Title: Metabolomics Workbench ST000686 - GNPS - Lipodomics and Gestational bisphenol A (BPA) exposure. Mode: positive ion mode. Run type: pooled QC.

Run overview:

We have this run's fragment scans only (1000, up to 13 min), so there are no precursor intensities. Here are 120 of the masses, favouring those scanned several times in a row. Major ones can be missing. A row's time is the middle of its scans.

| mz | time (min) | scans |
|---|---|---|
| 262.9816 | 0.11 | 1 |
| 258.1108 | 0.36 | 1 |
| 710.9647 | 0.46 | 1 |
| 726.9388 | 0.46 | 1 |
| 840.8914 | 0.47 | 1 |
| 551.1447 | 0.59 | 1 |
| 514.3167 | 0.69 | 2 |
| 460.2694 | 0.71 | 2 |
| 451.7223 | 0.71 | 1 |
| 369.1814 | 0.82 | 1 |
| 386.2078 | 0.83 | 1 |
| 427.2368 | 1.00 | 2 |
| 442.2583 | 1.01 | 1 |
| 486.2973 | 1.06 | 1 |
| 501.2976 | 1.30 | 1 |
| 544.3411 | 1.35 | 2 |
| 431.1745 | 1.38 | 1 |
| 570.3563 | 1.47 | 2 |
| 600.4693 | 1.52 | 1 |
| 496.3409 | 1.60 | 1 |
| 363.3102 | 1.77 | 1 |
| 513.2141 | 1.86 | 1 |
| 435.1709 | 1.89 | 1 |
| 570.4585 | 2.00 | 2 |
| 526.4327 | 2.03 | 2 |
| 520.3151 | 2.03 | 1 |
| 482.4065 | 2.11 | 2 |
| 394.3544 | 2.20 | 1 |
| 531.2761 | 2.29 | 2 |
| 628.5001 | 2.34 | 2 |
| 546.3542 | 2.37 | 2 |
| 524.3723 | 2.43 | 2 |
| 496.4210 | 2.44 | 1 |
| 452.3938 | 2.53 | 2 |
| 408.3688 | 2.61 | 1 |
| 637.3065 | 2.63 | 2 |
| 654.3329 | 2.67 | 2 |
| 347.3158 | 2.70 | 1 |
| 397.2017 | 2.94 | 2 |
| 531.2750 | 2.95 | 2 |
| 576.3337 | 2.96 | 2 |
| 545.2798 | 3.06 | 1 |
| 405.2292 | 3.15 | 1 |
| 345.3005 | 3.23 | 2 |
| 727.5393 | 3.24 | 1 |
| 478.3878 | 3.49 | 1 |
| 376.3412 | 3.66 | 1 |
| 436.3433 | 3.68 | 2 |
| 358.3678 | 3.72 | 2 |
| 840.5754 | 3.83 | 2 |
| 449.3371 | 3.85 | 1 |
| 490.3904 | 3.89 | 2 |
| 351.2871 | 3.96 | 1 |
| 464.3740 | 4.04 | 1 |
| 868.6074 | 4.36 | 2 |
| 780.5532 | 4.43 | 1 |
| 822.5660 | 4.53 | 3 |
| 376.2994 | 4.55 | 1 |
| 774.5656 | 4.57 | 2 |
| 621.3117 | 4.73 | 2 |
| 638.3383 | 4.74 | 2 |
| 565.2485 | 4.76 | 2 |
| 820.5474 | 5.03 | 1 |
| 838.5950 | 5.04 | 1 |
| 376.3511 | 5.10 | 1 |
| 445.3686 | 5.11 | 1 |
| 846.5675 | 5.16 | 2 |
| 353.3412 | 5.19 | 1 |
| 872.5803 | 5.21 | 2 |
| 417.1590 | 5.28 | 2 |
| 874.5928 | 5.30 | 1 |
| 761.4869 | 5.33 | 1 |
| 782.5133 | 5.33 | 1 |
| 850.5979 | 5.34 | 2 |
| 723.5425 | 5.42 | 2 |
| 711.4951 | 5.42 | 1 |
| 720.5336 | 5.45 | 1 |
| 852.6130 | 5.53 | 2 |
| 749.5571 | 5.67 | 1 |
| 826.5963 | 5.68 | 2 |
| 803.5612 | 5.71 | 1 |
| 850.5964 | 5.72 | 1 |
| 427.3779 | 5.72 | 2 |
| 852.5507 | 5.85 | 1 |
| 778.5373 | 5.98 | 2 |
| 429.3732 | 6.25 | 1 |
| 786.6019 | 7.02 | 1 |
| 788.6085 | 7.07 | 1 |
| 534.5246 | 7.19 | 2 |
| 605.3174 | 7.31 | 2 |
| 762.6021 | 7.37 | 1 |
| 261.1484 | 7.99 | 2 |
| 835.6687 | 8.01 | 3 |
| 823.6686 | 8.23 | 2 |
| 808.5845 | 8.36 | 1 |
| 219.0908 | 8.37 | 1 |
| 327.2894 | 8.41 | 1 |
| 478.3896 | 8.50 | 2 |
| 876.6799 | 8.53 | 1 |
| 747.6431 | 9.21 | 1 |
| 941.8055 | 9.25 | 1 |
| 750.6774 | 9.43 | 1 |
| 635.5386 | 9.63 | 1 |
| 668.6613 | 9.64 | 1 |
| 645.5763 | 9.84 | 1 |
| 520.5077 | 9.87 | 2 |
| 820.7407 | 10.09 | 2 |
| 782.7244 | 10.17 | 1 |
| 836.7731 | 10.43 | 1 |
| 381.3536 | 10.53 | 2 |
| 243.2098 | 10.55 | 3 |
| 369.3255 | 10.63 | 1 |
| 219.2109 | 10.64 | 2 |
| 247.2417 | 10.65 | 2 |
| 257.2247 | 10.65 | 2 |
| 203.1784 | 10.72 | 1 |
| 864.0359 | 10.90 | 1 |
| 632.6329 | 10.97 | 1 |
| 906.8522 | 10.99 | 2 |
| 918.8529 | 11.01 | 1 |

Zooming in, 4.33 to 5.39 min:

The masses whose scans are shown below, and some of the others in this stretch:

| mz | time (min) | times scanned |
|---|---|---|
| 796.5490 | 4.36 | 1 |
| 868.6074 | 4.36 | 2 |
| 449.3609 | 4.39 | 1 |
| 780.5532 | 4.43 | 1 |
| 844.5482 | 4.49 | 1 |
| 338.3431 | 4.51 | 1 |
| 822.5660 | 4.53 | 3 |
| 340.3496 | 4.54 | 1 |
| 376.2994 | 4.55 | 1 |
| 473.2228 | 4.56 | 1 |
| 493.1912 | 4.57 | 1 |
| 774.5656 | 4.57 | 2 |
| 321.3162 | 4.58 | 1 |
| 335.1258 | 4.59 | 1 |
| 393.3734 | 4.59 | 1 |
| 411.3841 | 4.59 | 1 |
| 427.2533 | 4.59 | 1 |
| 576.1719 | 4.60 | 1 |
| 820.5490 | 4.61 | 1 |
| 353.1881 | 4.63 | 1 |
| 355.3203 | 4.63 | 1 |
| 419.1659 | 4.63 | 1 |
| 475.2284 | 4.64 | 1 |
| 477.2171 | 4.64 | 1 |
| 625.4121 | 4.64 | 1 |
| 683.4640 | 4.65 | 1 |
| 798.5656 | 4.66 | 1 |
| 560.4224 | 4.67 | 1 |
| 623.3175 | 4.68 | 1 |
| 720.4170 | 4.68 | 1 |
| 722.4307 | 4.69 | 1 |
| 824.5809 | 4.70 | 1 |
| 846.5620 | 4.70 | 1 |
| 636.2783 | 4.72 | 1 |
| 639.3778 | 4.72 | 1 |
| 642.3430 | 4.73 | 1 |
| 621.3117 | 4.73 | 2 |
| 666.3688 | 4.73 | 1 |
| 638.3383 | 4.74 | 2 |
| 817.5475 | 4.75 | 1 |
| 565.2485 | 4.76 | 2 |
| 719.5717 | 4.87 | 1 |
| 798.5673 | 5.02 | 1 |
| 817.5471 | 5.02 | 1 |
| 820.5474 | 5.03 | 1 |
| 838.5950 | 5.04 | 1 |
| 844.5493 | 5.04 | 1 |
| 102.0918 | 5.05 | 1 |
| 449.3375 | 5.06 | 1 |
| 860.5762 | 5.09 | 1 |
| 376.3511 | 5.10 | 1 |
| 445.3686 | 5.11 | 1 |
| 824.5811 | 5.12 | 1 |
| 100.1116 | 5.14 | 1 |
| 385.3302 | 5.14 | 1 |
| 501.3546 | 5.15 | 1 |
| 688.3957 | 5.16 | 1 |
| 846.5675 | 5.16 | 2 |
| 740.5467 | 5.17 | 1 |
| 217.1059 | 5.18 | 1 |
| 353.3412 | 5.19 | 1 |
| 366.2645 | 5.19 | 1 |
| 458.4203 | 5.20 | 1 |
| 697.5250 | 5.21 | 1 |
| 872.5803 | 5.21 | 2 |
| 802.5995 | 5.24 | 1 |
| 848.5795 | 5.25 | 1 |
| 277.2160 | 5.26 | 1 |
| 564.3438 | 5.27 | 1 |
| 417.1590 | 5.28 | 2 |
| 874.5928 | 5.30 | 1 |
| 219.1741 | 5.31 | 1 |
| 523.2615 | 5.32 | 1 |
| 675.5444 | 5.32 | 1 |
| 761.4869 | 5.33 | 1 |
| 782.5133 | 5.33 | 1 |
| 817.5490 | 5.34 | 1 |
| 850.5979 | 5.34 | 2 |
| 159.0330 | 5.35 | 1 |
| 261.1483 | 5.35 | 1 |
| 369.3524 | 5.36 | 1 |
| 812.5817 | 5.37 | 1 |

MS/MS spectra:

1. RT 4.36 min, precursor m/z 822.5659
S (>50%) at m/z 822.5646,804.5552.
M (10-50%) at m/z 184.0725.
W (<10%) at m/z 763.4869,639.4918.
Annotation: Probably PC 38:6;O, C46H80NO9P, as [M+H]+. Confidence 0.83.
Assigned peaks: 822.5646: C46H81NO9P+ precursor; 804.5552: C46H79NO8P+ (H2O lost); 763.4869: C43H72O9P+ (C3H9N lost); 184.0725: C5H15NO4P+

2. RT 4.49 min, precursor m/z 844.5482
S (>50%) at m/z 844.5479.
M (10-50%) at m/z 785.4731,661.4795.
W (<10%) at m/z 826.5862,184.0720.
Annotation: Elutes with scan 1, and the two masses fit one molecule, C46H80NO9P, as [M+H]+ there and [M+Na]+ here. Probably PC 38:6;O, C46H80NO9P, as [M+Na]+. Confidence 0.79.
Assigned peaks: 844.5479: C46H80NNaO9P+ precursor; 785.4731: C43H71NaO9P+ (C3H9N lost)

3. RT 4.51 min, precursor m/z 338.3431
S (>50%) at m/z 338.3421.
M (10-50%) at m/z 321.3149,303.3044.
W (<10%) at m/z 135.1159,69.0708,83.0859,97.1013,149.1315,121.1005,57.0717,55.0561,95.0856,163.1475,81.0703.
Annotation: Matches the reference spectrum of FA 22:1 amide: C22H43NO, ion [M+H]+. The chain is known only by its carbons and double bonds. Belongs to fatty acid amide.
Assigned peaks: 338.3421: C22H44NO+ precursor; 321.3149: C22H41O+ (NH3 lost); 303.3044: C22H39+ (H2O + NH3 lost); 163.1475: C12H19+; 149.1315: C11H17+; 135.1159: C10H15+; 121.1005: C9H13+; 97.1013: C7H13+; 95.0856: C7H11+; 83.0859: C6H11+; 81.0703: C6H9+; 69.0708: C5H9+

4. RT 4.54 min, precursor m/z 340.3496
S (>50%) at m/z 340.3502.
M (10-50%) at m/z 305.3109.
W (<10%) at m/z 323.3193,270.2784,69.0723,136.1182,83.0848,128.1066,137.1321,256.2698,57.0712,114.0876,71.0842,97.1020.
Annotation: Composition C22H44NO+; not identified further. What was isolated is the M+2 isotope of that ion. Confidence 0.90.

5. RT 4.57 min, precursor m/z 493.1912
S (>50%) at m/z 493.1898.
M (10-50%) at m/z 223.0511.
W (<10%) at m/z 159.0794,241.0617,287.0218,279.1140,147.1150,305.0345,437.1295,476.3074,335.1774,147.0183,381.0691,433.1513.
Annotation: [M+H]+ of C25H34O6P2; a weak lead is CC(C)(C)c1ccccc1OP1OCC2(CO1)COP(Oc1ccccc1C(C)(C)C)OC2 or something close to it. Confidence 0.51. Class: Benzene and substituted derivatives.
Candidates for C25H34O6P2 [M+H]+, with the chance of each: CC(C)(C)c1ccccc1OP1OCC2(CO1)COP(Oc1ccccc1C(C)(C)C)OC2 (0.28); CC(C)(C)c1ccc(OP2OCC3(COP(Oc4ccccc4)OC3)CO2)c(C(C)(C)C)c1 (in silico) (0.09); not listed (0.63)
Assigned peaks: 493.1898: C25H35O6P2+ precursor; 437.1295: C21H27O6P2+ (C4H8 lost); 335.1774: C19H28O3P+; 305.0345: C11H15O6P2+; 287.0218: C11H13O5P2+; 159.0794: C11H11O+

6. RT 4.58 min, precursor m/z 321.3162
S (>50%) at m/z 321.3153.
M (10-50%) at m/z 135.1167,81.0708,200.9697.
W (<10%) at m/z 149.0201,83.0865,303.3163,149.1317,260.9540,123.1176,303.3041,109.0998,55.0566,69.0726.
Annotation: Elutes with scan 3, and together they fit one molecule, C22H43NO, as [M+H]+ there and [M+H-NH3]+ here. So this ion is probably C22H41O+.
Assigned peaks: 321.3153: C22H41O+ precursor; 303.3041: C22H39+ (H2O lost); 149.1317: C11H17+; 135.1167: C10H15+; 123.1176: C9H15+; 109.0998: C8H13+; 83.0865: C6H11+; 81.0708: C6H9+

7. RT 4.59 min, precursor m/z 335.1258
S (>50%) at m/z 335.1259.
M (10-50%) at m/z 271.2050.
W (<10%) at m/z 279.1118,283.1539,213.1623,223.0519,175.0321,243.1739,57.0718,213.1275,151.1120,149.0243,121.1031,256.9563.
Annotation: Ion formula probably C19H20NaO4+. Another ion of the same compound would help confirm this.

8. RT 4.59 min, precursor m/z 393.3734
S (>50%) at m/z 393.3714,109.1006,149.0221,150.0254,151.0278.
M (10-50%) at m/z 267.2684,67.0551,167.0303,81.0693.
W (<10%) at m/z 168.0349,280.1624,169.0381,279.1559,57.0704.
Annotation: Composition C26H49O2+; not identified further. Another ion of the same compound would help confirm this.

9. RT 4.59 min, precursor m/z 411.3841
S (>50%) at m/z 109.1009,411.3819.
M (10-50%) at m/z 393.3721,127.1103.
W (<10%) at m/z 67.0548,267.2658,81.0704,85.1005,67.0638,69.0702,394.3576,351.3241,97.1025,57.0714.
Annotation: Composition C26H51O3+; not identified further. Confidence 1.00. Class: Fatty Acyls.
Assigned peaks: 411.3819: C26H51O3+ precursor; 393.3721: C26H49O2+ (H2O lost); 267.2658: C18H35O+; 127.1103: C8H15O+; 109.1009: C8H13+; 85.1005: C6H13+; 81.0704: C6H9+; 67.0548: C5H7+

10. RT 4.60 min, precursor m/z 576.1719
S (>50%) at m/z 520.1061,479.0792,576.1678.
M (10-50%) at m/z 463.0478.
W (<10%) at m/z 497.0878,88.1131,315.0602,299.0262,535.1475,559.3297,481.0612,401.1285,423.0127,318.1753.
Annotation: Precursor loses C4H8 to 520.1061. Small ions: 88.1131 C5H14N+. Ranked ion formulas (unconfirmed): C25H31NNaO13+, score 0.18. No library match.

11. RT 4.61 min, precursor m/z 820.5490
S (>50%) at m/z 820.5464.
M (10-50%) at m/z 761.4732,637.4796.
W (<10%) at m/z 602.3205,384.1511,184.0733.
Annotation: Likely formula C44H80NO9P ([M+Na]+, ion C44H80NNaO9P+). Confidence 0.82. Class: Glycerophospholipids.
Assigned peaks: 820.5464: C44H80NNaO9P+ precursor; 761.4732: C41H71NaO9P+ (C3H9N lost)

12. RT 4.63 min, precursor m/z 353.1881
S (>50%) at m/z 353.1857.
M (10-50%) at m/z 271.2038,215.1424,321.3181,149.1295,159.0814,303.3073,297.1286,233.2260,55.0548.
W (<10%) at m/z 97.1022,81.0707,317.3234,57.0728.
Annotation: Small ions: 97.1022 C7H13+, 81.0707 C6H9+, 55.0548 C4H7+. No confident formula. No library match.

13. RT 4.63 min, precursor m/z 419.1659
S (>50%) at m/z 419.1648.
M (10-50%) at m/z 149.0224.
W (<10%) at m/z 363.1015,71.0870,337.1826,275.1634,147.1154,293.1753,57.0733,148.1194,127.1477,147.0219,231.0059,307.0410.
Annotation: Precursor loses C4H8 to 363.1015. Small ions: 127.1477 C9H19+. No confident formula. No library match.

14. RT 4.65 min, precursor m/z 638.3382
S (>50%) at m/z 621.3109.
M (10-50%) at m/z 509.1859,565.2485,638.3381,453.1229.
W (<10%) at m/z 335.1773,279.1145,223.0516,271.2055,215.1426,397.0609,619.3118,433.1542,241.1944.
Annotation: Ion formula probably C33H54NO7P2+. Confidence 0.59.
Candidates for C33H50O7P2 [M+NH4]+, with the chance of each: CC(C)(C)c1ccc(OP2OCC3(CO2)COP(=O)(Oc2ccc(C(C)(C)C)cc2C(C)(C)C)OC3)c(C(C)(C)C)c1 (0.39); not listed (0.61)
Assigned peaks: 638.3381: C33H54NO7P2+ precursor; 621.3109: C33H51O7P2+ (NH3 lost); 565.2485: C29H43O7P2+ (C4H11N lost); 509.1859: C25H35O7P2+; 453.1229: C21H27O7P2+; 271.2055: C19H27O+; 223.0516: C11H12O3P+

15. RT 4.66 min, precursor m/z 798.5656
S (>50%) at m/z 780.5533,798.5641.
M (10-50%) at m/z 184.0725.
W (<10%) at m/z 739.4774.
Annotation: Appears at about the same time as scan 11, and the two masses fit one molecule, C44H80NO9P, as [M+Na]+ there and [M+H]+ here. A weak lead: PC O-36:5;O2, C44H80NO9P, [M+H]+. Confidence 0.53.
Assigned peaks: 798.5641: C44H81NO9P+ precursor; 780.5533: C44H79NO8P+ (H2O lost); 184.0725: C5H15NO4P+

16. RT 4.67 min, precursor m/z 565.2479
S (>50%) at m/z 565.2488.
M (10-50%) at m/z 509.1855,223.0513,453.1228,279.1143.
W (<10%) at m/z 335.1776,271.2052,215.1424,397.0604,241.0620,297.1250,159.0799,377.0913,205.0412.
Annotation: Ion formula probably C29H43O7P2+. Confidence 0.58.
Assigned peaks: 565.2488: C29H43O7P2+ precursor; 509.1855: C25H35O7P2+ (C4H8 lost); 453.1228: C21H27O7P2+; 397.0604: C17H19O7P2+; 377.0913: C15H23O7P2+; 271.2052: C19H27O+; 241.0620: C11H14O4P+; 215.1424: C15H19O+; 159.0799: C11H11O+

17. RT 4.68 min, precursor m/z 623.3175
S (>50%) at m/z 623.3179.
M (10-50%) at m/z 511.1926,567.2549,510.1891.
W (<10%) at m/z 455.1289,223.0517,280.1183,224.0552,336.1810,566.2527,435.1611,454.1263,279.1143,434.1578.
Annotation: Ion formula probably C33H51O7P2+. What was isolated is the M+2 isotope of that ion.

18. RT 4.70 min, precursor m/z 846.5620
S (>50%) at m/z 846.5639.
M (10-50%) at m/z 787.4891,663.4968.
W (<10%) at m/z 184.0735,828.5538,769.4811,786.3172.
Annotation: Lipid PC 38:5;O (C46H82NO9P, [M+Na]+); chains and positions are not fixed. Confidence 0.93.
Assigned peaks: 846.5639: C46H82NNaO9P+ precursor; 828.5538: C46H80NNaO8P+ (H2O lost); 787.4891: C43H73NaO9P+ (C3H9N lost)

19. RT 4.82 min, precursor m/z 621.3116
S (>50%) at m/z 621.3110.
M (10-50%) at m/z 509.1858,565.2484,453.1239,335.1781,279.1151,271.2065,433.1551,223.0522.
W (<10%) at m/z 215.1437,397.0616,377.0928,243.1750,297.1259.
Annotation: Likely formula C33H50O7P2 ([M+H]+, ion C33H51O7P2+). Confidence 0.96. Class: Benzene and substituted derivatives.
Assigned peaks: 621.3110: C33H51O7P2+ precursor; 565.2484: C29H43O7P2+ (C4H8 lost); 509.1858: C25H35O7P2+; 453.1239: C21H27O7P2+; 433.1551: C19H31O7P2+; 397.0616: C17H19O7P2+; 377.0928: C15H23O7P2+; 271.2065: C19H27O+; 243.1750: C17H23O+; 215.1437: C15H19O+

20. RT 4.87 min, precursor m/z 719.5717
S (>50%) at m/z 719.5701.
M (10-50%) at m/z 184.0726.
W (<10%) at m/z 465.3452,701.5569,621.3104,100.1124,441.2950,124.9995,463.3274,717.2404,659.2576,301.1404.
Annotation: Likely formula C39H79N2O7P ([M+H]+, ion C39H80N2O7P+). Confidence 0.91.
Assigned peaks: 719.5701: C39H80N2O7P+ precursor; 701.5569: C39H78N2O6P+ (H2O lost); 465.3452: C23H50N2O5P+; 184.0726: C5H15NO4P+

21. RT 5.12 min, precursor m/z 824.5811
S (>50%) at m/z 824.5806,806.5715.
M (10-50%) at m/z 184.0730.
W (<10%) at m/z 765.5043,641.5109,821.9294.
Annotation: Probably PC 38:5;O, C46H82NO9P, as [M+H]+. Another ion of the same compound would help confirm this. Confidence 0.78.
Assigned peaks: 824.5806: C46H83NO9P+ precursor; 806.5715: C46H81NO8P+ (H2O lost); 765.5043: C43H74O9P+ (C3H9N lost); 184.0730: C5H15NO4P+

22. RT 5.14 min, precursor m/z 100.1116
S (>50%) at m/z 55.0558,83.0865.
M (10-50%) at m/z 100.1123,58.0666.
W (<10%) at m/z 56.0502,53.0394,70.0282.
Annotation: Composition C6H14N+; not identified further. This scan alone may not settle the call.

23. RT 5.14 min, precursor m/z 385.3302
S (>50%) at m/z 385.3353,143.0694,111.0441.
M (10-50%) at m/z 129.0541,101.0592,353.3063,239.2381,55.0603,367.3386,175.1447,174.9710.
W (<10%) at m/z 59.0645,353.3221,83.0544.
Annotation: Ranked ion formulas (unconfirmed): C23H45O4+, score 0.60. If right, neutral C23H44O4, [M+H]+. If C23H45O4+: assigned ions: 353.3063 C22H41O3+, 239.2381 C16H31O+, 143.0694 C7H11O3+, 129.0541 C6H9O3+, 111.0441 C6H7O2+, 101.0592 C5H9O2+. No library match.

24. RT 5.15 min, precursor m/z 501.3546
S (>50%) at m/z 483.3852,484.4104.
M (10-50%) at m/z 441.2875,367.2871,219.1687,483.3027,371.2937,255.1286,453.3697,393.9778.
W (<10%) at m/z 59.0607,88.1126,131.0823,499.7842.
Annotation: Small ions: 88.1126 C5H14N+, 59.0607 C2H7N2+. No confident formula. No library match.

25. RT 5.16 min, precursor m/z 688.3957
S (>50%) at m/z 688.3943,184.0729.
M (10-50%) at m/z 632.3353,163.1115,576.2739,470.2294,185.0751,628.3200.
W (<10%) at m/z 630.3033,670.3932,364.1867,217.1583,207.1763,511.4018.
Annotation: phosphatidylcholine; PC 30:9; C38H58NO8P; [M+H]+. Sum composition; the individual chains are not resolved.
Assigned peaks: 688.3943: C38H59NO8P+ precursor; 632.3353: C34H51NO8P+ (C4H8 lost); 576.2739: C30H43NO8P+; 470.2294: C23H37NO7P+; 364.1867: C16H31NO6P+; 217.1583: C15H21O+; 184.0729: C5H15NO4P+; 163.1115: C11H15O+

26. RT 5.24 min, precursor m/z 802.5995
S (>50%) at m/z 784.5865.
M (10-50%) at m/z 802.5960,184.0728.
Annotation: A weak lead: PC 36:2;O, C44H84NO9P, [M+H]+. Confidence 0.76.
Assigned peaks: 802.5960: C44H85NO9P+ precursor; 784.5865: C44H83NO8P+ (H2O lost); 184.0728: C5H15NO4P+

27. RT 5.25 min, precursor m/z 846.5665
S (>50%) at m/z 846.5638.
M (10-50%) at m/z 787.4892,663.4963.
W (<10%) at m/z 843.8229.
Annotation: Appears at about the same time as scan 21, and together they fit one molecule, C46H82NO9P, as [M+H]+ there and [M+Na]+ here. Probably PC 38:5;O, C46H82NO9P, as [M+Na]+. Confidence 0.87.
Assigned peaks: 846.5638: C46H82NNaO9P+ precursor; 787.4892: C43H73NaO9P+ (C3H9N lost)

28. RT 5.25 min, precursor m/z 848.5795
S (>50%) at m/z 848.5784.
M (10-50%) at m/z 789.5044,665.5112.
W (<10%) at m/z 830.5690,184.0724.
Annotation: Probably PC 38:4;O, C46H84NO9P, as [M+Na]+. Confidence 0.88.
Assigned peaks: 848.5784: C46H84NNaO9P+ precursor; 830.5690: C46H82NNaO8P+ (H2O lost); 789.5044: C43H75NaO9P+ (C3H9N lost)

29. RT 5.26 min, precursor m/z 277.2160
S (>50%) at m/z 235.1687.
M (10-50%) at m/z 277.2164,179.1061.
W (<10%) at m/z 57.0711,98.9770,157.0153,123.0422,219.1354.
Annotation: Likely formula C18H28O2 ([M+H]+, ion C18H29O2+). Confidence 0.97.
Assigned peaks: 277.2164: C18H29O2+ precursor; 235.1687: C15H23O2+ (C3H6 lost); 179.1061: C11H15O2+ (C7H14 lost); 57.0711: C4H9+

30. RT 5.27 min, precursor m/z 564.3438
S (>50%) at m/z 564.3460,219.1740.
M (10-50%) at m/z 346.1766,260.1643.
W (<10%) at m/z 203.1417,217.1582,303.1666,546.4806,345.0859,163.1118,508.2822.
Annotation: Ranked ion formulas (unconfirmed): C31H51NO6P+, score 0.14. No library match.

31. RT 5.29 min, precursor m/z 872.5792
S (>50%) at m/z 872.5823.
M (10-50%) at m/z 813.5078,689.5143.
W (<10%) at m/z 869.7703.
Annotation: Probably PC 40:6;O, C48H84NO9P, as [M+Na]+. Confidence 0.83.
Assigned peaks: 872.5823: C48H84NNaO9P+ precursor; 813.5078: C45H75NaO9P+ (C3H9N lost)

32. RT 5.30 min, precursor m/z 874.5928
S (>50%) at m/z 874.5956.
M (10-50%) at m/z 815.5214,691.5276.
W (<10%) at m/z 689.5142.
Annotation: A weak lead: PC 40:6;O, C48H84NO9P, [M+Na]+. What was isolated is the M+2 isotope of that ion. Confidence 0.67.

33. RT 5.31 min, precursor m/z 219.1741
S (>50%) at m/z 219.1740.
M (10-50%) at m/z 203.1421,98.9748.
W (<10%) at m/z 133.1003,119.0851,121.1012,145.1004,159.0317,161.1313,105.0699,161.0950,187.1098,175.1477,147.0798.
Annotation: Composition C15H23O+; not identified further. Confidence 1.00.
Assigned peaks: 219.1740: C15H23O+ precursor; 203.1421: C14H19O+ (CH4 lost); 175.1477: C13H19+ (C2H4O lost); 161.1313: C12H17+ (C3H6O lost); 161.0950: C11H13O+ (C4H10 lost); 147.0798: C10H11O+ (C5H12 lost); 145.1004: C11H13+ (C4H10O lost); 133.1003: C10H13+ (C5H10O lost); 121.1012: C9H13+ (C6H10O lost); 119.0851: C9H11+; 105.0699: C8H9+

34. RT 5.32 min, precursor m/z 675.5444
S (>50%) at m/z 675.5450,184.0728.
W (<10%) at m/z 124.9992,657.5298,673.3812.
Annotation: Likely formula C37H75N2O6P ([M+H]+, ion C37H76N2O6P+). Confidence 0.98. Class: Sphingolipids.
Assigned peaks: 675.5450: C37H76N2O6P+ precursor; 184.0728: C5H15NO4P+

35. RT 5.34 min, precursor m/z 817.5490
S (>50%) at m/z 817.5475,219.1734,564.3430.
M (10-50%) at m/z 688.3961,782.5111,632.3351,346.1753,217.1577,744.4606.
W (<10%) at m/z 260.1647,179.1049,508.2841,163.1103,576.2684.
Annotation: Likely formula C48H69N3O7 ([M+NH4]+, ion C48H73N4O7+). Confidence 0.74.
Candidates for C48H69N3O7 [M+NH4]+, with the chance of each: CC(C)(C)c1cc(Cn2c(=O)n(Cc3cc(C(C)(C)C)c(O)c(C(C)(C)C)c3)c(=O)n(C(O)c3cc(C(C)(C)C)c(O)c(C(C)(C)C)c3)c2=O)cc(C(C)(C)C)c1O (in silico) (0.12); CC(C)(C)c1cc(Cn2c(=O)n(Cc3cc(C(C)(C)C)c(O)c(C(C)(C)C)c3)c(=O)n(Cc3cc(C(C)(C)C)c(O)c(C(C)(C)CO)c3)c2=O)cc(C(C)(C)C)c1O (in silico) (0.04); not listed (0.84)
Assigned peaks: 817.5475: C48H73N4O7+ precursor; 782.5111: C48H68N3O6+ (H2O + NH3 lost); 744.4606: C44H62N3O7+ (C4H11N lost); 688.3961: C40H54N3O7+; 632.3351: C36H46N3O7+; 564.3430: C33H46N3O5+; 346.1753: C18H24N3O4+; 260.1647: C16H22NO2+; 219.1734: C15H23O+; 217.1577: C15H21O+

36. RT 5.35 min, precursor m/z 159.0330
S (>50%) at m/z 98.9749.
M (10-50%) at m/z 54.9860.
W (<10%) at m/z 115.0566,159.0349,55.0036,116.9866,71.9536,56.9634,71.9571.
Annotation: Likely inorganic or metal-containing ion. Confidence 0.80.

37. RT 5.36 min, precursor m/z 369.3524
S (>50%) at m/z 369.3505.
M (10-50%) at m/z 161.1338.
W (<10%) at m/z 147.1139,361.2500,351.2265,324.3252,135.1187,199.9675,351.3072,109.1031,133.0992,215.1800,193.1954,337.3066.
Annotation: Ion formula probably C27H45+. Possibly formed in the source.

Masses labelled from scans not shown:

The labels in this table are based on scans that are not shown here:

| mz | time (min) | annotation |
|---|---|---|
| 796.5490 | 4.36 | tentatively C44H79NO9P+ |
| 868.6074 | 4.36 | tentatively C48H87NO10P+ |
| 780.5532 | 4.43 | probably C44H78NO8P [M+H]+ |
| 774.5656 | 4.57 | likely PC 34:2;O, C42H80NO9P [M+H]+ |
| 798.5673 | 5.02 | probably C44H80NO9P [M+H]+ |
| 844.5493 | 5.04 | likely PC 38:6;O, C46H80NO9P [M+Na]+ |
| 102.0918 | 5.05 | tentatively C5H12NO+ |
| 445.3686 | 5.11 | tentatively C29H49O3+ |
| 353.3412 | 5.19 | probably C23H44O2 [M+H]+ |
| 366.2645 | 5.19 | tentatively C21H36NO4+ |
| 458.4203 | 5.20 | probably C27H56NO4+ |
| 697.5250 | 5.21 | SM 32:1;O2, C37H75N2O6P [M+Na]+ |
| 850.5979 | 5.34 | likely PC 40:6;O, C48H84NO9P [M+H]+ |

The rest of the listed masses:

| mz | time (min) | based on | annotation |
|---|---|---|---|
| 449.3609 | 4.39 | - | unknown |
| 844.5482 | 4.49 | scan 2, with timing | probably [M+Na]+ of the molecule that gives 822.5660 (likely PC 38:6;O) |
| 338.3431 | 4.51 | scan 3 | putatively FA 22:1 amide, C22H43NO [M+H]+, usually a lab contaminant |
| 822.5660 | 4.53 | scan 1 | likely PC 38:6;O, C46H80NO9P [M+H]+ |
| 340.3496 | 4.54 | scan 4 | perhaps an isotope peak of C22H44NO+ |
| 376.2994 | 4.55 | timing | probably [M+K]+ of the molecule that gives 338.3431 (putatively FA 22:1 amide), usually a lab contaminant |
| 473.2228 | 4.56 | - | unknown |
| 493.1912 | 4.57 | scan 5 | tentatively CC(C)(C)c1ccccc1OP1OCC2(CO1)COP(Oc1ccccc1C(C)(C)C)OC2 or an isomer, C25H34O6P2 [M+H]+, usually a lab contaminant |
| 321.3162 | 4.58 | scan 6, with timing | probably [M+H-NH3]+ of the molecule that gives 338.3431 (putatively FA 22:1 amide), usually a lab contaminant |
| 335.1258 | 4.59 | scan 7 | tentatively C19H20NaO4+ |
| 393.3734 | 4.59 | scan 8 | probably C26H49O2+ |
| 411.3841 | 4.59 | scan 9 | C26H51O3+ |
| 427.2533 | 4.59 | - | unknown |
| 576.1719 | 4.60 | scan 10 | unknown |
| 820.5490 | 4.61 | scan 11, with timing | probably [M+Na]+ of the molecule that gives 798.5656 (tentatively PC O-36:5;O2) |
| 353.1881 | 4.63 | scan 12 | unknown |
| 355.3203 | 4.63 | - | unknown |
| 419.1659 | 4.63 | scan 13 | unknown |
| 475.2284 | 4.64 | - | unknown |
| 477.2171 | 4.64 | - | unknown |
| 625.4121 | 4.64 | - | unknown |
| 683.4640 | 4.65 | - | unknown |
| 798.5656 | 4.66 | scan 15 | tentatively PC O-36:5;O2, C44H80NO9P [M+H]+ |
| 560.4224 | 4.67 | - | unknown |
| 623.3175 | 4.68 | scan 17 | perhaps an isotope peak of C33H51O7P2+ |
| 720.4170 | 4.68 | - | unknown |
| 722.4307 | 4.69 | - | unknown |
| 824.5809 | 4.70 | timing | probably [M+H]+ of the molecule that gives 846.5620 (PC 38:5;O) |
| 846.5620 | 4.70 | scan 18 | PC 38:5;O, C46H82NO9P [M+Na]+ |
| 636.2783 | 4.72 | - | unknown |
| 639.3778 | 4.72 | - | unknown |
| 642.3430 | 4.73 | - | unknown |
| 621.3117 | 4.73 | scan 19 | probably C33H50O7P2 [M+H]+ |
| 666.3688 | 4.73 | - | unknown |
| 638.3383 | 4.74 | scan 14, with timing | probably [M+NH4]+ of the molecule that gives 621.3117 (C33H50O7P2) |
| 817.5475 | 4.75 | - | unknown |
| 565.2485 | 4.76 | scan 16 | tentatively C29H43O7P2+ |
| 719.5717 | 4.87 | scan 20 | probably C39H79N2O7P [M+H]+ |
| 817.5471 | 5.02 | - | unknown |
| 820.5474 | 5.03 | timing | probably [M+Na]+ of the molecule that gives 798.5673 (C44H80NO9P) |
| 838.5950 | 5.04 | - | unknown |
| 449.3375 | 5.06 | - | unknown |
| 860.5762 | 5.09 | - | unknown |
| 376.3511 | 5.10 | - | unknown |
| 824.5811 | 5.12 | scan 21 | likely PC 38:5;O, C46H82NO9P [M+H]+ |
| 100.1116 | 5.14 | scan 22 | probably C6H14N+ |
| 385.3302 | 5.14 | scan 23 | unknown |
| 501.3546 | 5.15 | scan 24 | unknown |
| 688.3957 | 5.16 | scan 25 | PC 30:9, C38H58NO8P [M+H]+ |
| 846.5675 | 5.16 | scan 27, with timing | probably [M+Na]+ of the molecule that gives 824.5811 (likely PC 38:5;O) |
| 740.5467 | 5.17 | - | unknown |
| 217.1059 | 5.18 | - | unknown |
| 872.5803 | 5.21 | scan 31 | likely PC 40:6;O, C48H84NO9P [M+Na]+ |
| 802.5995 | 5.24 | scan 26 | tentatively PC 36:2;O, C44H84NO9P [M+H]+ |
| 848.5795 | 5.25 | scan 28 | likely PC 38:4;O, C46H84NO9P [M+Na]+ |
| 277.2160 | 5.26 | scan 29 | probably C18H28O2 [M+H]+ |
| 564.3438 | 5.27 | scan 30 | unknown |
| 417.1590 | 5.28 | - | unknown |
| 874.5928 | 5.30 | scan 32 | perhaps an isotope peak of C48H84NNaO9P+ |
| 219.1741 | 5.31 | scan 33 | C15H23O+ |
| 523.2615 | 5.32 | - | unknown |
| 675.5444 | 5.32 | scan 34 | probably C37H75N2O6P [M+H]+ |
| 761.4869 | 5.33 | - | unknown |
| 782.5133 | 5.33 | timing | probably [M+H-H2O]+ of the molecule that gives 817.5490 (C48H69N3O7) |
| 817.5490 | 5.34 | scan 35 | probably C48H69N3O7 [M+NH4]+ |
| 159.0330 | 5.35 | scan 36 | probably an inorganic or metal-containing ion |
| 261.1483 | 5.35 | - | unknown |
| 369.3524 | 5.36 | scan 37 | tentatively C27H45+ |
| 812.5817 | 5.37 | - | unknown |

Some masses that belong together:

- At 4.51 min, 3 masses probably come from one molecule, putatively FA 22:1 amide (C22H43NO), usually a lab contaminant: 338.3431 [M+H]+, 376.2994 [M+K]+ and 321.3162 [M+H-NH3]+.
- At 4.53 min, 2 masses probably come from one molecule, likely PC 38:6;O (C46H80NO9P): 822.5660 [M+H]+ and 844.5482 [M+Na]+.
- At 4.66 min, 2 masses probably come from one molecule, tentatively PC O-36:5;O2 (C44H80NO9P): 798.5656 [M+H]+ and 820.5490 [M+Na]+.
- At 4.70 min, 2 masses probably come from one molecule, PC 38:5;O (C46H82NO9P): 846.5620 [M+Na]+ and 824.5809 [M+H]+.
- At 4.73 min, 2 masses probably come from one molecule, C33H50O7P2: 621.3117 [M+H]+ and 638.3383 [M+NH4]+.
- At 5.02 min, 2 masses probably come from one molecule, C44H80NO9P: 798.5673 [M+H]+ and 820.5474 [M+Na]+.
- At 5.12 min, 2 masses probably come from one molecule, likely PC 38:5;O (C46H82NO9P): 824.5811 [M+H]+ and 846.5675 [M+Na]+.
- At 5.34 min, 2 masses probably come from one molecule, C48H69N3O7: 817.5490 [M+NH4]+ and 782.5133 [M+H-H2O]+.